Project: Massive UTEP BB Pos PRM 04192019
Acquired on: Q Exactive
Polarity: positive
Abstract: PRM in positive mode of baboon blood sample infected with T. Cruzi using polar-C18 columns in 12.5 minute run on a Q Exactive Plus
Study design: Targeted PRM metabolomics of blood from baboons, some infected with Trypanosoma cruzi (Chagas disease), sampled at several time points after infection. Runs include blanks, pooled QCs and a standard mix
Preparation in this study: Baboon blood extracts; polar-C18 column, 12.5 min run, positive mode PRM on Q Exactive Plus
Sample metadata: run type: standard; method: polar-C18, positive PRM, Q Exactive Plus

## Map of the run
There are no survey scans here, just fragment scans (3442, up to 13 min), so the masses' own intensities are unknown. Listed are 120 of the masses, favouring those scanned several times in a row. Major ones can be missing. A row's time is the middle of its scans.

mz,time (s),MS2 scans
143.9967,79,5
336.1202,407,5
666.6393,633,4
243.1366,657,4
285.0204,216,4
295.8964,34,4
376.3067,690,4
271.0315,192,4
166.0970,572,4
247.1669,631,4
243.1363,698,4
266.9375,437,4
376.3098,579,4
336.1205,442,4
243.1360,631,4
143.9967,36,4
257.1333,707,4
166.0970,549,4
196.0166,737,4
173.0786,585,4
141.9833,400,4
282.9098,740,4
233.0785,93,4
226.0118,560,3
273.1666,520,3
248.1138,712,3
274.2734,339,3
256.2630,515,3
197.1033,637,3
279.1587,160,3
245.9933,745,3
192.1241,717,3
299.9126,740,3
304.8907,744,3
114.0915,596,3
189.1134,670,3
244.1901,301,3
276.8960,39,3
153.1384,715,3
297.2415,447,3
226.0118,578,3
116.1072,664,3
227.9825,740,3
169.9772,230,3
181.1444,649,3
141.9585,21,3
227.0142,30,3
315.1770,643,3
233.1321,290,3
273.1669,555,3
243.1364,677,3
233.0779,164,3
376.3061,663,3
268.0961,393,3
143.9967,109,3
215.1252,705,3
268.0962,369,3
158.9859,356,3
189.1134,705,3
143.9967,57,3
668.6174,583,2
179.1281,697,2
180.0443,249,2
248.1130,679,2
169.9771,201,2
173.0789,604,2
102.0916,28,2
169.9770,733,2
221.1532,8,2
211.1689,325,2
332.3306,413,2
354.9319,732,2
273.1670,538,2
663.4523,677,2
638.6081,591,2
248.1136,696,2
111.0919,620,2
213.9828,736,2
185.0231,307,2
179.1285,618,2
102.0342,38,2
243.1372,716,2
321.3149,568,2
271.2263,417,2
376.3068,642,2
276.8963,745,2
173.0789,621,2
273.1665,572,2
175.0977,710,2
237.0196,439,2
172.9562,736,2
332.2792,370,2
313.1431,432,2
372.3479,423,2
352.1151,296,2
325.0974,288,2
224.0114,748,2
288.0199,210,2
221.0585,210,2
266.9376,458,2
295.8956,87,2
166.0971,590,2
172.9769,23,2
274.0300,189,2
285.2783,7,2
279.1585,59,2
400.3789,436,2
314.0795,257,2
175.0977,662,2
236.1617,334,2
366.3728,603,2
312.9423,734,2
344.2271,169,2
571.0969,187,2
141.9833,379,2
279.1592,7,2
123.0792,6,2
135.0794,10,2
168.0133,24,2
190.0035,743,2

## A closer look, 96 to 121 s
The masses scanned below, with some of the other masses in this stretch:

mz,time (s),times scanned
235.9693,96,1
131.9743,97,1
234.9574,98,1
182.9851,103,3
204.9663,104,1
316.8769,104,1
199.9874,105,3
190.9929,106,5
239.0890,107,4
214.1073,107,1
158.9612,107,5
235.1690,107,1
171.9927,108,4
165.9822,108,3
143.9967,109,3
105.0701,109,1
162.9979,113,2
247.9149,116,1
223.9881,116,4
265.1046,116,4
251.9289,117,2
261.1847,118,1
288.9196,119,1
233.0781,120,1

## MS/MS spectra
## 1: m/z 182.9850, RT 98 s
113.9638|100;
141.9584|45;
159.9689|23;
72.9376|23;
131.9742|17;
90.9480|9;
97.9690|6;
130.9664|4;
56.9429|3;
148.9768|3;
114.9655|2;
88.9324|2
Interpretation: Reads as inorganic or metal-containing ion.

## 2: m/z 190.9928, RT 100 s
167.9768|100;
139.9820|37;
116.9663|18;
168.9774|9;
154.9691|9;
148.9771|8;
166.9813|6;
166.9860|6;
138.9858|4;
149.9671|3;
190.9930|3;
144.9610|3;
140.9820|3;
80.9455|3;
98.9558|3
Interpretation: Reads as inorganic or metal-containing ion.

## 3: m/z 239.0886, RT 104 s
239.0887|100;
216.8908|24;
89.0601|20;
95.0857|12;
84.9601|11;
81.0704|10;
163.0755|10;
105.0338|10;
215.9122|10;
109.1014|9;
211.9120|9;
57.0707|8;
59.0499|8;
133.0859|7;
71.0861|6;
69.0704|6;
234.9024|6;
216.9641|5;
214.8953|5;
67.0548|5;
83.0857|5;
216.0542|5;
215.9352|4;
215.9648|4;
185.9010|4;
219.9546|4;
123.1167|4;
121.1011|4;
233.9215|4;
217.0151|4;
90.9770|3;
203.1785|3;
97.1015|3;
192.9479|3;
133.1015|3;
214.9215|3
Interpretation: Small ions: 133.0859 C6H13O3+, 109.1014 C8H13+, 97.1015 C7H13+, 95.0857 C7H11+, 89.0601 C4H9O2+, 83.0857 C6H11+, 81.0704 C6H9+, 71.0861 C5H11+, 69.0704 C5H9+, 67.0548 C5H7+, 59.0499 C3H7O+, 57.0707 C4H9+. No formula scored well. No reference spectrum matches.

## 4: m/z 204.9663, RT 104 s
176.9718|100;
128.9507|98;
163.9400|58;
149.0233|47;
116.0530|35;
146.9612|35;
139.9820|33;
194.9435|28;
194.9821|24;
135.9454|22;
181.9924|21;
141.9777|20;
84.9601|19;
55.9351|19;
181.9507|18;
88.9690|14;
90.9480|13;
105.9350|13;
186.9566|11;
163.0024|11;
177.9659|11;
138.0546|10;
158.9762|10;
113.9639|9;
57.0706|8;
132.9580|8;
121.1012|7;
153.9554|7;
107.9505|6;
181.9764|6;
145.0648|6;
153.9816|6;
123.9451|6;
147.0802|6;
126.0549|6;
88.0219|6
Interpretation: Reads as inorganic or metal-containing ion.

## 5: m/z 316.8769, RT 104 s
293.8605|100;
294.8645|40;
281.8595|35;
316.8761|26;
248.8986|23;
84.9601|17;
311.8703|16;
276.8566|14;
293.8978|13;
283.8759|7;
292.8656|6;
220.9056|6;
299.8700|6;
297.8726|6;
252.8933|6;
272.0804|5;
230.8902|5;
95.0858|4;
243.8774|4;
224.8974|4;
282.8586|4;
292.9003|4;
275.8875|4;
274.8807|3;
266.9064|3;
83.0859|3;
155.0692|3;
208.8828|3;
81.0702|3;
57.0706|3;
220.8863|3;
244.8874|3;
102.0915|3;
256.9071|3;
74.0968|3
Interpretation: Reads as inorganic or metal-containing ion.

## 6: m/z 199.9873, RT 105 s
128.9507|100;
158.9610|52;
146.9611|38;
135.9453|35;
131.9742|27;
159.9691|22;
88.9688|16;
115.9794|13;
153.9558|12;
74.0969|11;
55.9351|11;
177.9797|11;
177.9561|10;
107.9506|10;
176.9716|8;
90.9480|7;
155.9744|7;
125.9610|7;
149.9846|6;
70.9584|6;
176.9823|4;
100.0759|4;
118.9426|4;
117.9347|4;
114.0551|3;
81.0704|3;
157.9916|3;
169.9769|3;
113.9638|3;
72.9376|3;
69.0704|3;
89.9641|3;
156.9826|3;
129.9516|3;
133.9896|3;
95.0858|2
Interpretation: Reads as inorganic or metal-containing ion.

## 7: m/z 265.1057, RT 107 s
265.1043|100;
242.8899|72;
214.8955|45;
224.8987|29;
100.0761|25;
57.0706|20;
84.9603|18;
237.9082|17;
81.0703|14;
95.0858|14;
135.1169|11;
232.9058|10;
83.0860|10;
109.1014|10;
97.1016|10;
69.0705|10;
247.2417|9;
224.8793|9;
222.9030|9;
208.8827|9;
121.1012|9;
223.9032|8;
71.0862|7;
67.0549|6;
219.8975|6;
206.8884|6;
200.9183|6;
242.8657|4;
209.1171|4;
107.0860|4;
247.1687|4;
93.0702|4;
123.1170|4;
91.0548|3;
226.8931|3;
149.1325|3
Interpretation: Likely formula C12H18O5 ([M+Na]+, ion C12H18NaO5+).

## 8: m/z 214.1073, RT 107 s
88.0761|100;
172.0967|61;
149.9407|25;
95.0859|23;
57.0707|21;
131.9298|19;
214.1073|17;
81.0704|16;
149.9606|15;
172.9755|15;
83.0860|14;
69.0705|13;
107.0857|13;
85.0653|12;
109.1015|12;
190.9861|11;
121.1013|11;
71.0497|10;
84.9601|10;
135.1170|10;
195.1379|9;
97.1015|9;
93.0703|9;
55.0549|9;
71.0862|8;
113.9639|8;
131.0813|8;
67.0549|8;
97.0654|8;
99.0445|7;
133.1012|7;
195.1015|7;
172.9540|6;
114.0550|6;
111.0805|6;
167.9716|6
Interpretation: Composition C10H16NO4+; not identified further.
Fragment ions: 214.1073 C10H16NO4+ (precursor); 172.0967 C8H14NO3+ (loss of C2H2O); 121.1013 C9H13+ (loss of CH3NO4); 111.0805 C7H11O+ (loss of C3H5NO3); 109.1015 C8H13+ (loss of C2H3NO4); 107.0857 C8H11+ (loss of C2H5NO4); 99.0445 C5H7O2+ (loss of C5H9NO2); 97.1015 C7H13+ (loss of C3H3NO4); 97.0654 C6H9O+ (loss of C4H7NO3); 95.0859 C7H11+ (loss of C3H5NO4); 93.0703 C7H9+ (loss of C3H7NO4); 85.0653 C5H9O+ (loss of C5H7NO3); 83.0860 C6H11+ (loss of C4H5NO4); 81.0704 C6H9+ (loss of C4H7NO4); 71.0862 C5H11+ (loss of C5H5NO4); 71.0497 C4H7O+ (loss of C6H9NO3); 69.0705 C5H9+ (loss of C5H7NO4); 67.0549 C5H7+ (loss of C5H9NO4); 57.0707 C4H9+ (loss of C6H7NO4); 55.0549 C4H7+ (loss of C6H9NO4)

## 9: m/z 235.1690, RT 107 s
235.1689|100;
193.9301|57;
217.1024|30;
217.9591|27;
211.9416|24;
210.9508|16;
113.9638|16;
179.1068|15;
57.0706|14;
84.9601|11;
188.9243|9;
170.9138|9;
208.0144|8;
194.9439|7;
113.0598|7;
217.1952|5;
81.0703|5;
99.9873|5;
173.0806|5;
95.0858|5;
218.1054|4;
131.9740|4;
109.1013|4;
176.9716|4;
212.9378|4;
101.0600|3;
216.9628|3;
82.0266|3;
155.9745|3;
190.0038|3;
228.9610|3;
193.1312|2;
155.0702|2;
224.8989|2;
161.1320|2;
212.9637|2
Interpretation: Ion formula probably C15H23O2+. This scan alone may not settle the call. Much of the strong signal is not assigned to this ion.

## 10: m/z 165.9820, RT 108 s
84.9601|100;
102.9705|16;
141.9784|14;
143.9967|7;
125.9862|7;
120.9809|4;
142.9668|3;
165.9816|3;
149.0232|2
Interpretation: Reads as inorganic or metal-containing ion.

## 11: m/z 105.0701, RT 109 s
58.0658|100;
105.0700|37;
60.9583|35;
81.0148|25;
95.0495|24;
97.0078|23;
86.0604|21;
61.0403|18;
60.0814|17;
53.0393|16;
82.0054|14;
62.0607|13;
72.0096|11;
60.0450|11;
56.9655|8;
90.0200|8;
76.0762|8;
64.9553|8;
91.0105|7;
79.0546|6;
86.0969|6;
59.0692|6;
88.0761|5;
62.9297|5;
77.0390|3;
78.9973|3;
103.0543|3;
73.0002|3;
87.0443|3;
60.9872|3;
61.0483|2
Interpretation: Ion formula probably C8H9+. May be an in-source fragment. Much of the strong signal is not assigned to this ion.

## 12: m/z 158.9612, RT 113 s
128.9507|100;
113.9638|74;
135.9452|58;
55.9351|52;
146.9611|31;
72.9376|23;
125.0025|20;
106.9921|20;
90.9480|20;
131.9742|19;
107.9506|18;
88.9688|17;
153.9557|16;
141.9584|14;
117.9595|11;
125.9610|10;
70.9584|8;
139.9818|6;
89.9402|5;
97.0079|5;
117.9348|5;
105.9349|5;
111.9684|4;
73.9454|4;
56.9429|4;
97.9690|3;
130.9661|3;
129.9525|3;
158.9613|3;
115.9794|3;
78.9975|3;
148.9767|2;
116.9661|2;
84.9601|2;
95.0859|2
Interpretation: Reads as inorganic or metal-containing ion.

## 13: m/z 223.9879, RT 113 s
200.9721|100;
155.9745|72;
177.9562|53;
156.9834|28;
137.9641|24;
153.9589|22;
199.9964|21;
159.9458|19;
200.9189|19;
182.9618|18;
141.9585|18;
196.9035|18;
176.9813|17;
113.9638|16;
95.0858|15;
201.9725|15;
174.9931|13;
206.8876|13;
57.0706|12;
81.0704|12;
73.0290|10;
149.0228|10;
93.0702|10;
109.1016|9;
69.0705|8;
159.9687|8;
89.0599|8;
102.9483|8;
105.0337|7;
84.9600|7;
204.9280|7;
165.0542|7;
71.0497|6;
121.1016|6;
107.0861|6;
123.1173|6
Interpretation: Reads as inorganic or metal-containing ion.

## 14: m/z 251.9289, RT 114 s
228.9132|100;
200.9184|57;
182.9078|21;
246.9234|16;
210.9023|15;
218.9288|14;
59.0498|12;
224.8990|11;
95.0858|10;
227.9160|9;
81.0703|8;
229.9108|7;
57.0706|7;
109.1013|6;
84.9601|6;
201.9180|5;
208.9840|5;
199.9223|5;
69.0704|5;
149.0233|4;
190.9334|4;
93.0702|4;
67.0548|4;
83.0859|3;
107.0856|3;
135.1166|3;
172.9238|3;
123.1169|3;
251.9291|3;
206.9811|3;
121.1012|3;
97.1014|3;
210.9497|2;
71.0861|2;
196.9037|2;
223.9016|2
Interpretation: Reads as inorganic or metal-containing ion.

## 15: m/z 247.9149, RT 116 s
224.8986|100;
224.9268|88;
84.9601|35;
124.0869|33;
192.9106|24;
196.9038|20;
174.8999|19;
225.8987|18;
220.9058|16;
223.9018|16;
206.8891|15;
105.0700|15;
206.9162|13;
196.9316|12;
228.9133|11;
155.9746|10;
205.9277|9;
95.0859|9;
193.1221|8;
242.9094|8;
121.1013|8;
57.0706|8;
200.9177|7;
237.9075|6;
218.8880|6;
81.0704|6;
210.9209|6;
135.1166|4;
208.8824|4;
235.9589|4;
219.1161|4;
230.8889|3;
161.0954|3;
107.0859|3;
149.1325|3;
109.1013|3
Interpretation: Reads as inorganic or metal-containing ion.

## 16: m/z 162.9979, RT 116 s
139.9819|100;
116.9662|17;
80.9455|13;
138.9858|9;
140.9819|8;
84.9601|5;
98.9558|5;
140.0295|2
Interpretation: Reads as inorganic or metal-containing ion.

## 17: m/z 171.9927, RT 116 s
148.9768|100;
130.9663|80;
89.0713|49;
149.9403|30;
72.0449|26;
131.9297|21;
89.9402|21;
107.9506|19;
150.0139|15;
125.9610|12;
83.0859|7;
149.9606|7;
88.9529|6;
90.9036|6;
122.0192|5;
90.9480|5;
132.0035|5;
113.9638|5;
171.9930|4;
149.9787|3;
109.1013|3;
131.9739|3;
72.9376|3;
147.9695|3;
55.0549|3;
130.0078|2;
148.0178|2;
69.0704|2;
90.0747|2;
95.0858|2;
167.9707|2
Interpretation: Reads as inorganic or metal-containing ion.

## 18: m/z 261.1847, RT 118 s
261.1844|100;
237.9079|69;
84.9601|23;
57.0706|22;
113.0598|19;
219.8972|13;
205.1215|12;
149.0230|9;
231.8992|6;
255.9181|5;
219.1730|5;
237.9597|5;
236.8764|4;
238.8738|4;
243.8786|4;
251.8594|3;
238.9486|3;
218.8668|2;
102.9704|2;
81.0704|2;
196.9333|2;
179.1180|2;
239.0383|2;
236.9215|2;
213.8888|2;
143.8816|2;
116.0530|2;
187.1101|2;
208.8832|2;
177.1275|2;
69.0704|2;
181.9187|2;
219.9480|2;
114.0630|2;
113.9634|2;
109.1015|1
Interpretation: Ion formula probably C17H25O2+. The call may need more than this one scan.

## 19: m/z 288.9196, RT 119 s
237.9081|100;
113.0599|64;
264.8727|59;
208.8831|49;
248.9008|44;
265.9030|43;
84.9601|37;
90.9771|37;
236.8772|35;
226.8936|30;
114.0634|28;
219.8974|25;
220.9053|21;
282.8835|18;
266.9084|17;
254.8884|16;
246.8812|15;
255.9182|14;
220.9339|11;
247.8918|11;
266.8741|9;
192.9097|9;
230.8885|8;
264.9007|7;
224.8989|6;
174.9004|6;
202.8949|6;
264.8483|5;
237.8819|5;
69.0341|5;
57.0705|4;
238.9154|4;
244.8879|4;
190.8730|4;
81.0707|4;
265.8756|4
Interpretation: Reads as inorganic or metal-containing ion.

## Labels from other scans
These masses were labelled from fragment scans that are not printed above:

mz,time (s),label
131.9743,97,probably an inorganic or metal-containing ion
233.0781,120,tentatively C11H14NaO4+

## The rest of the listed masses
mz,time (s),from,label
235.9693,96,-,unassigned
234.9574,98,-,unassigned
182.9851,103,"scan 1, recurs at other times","probably an inorganic or metal-containing ion (perhaps background, or a peak's tail)"
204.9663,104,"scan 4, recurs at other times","probably an inorganic or metal-containing ion (perhaps background, or a peak's tail)"
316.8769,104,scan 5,probably an inorganic or metal-containing ion
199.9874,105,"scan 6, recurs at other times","probably an inorganic or metal-containing ion (perhaps background, or a peak's tail)"
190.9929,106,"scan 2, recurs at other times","probably an inorganic or metal-containing ion (perhaps background, or a peak's tail)"
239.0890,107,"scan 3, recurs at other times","unassigned (perhaps background, or a peak's tail)"
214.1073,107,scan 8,C10H16NO4+
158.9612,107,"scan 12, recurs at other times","probably an inorganic or metal-containing ion (perhaps background, or a peak's tail)"
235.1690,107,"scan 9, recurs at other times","tentatively C15H23O2+ (the spectrum may be mixed) (perhaps background, or a peak's tail)"
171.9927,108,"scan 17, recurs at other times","probably an inorganic or metal-containing ion (perhaps background, or a peak's tail)"
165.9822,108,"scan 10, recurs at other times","probably an inorganic or metal-containing ion (perhaps background, or a peak's tail)"
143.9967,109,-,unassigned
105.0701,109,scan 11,tentatively C8H9+ (the spectrum may be mixed)
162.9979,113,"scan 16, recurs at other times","probably an inorganic or metal-containing ion (perhaps background, or a peak's tail)"
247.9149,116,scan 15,probably an inorganic or metal-containing ion
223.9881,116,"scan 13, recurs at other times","probably an inorganic or metal-containing ion (perhaps background, or a peak's tail)"
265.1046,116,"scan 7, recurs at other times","probably C12H18O5 [M+Na]+ (perhaps background, or a peak's tail)"
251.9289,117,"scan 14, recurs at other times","probably an inorganic or metal-containing ion (perhaps background, or a peak's tail)"
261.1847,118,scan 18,tentatively C17H25O2+
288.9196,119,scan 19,probably an inorganic or metal-containing ion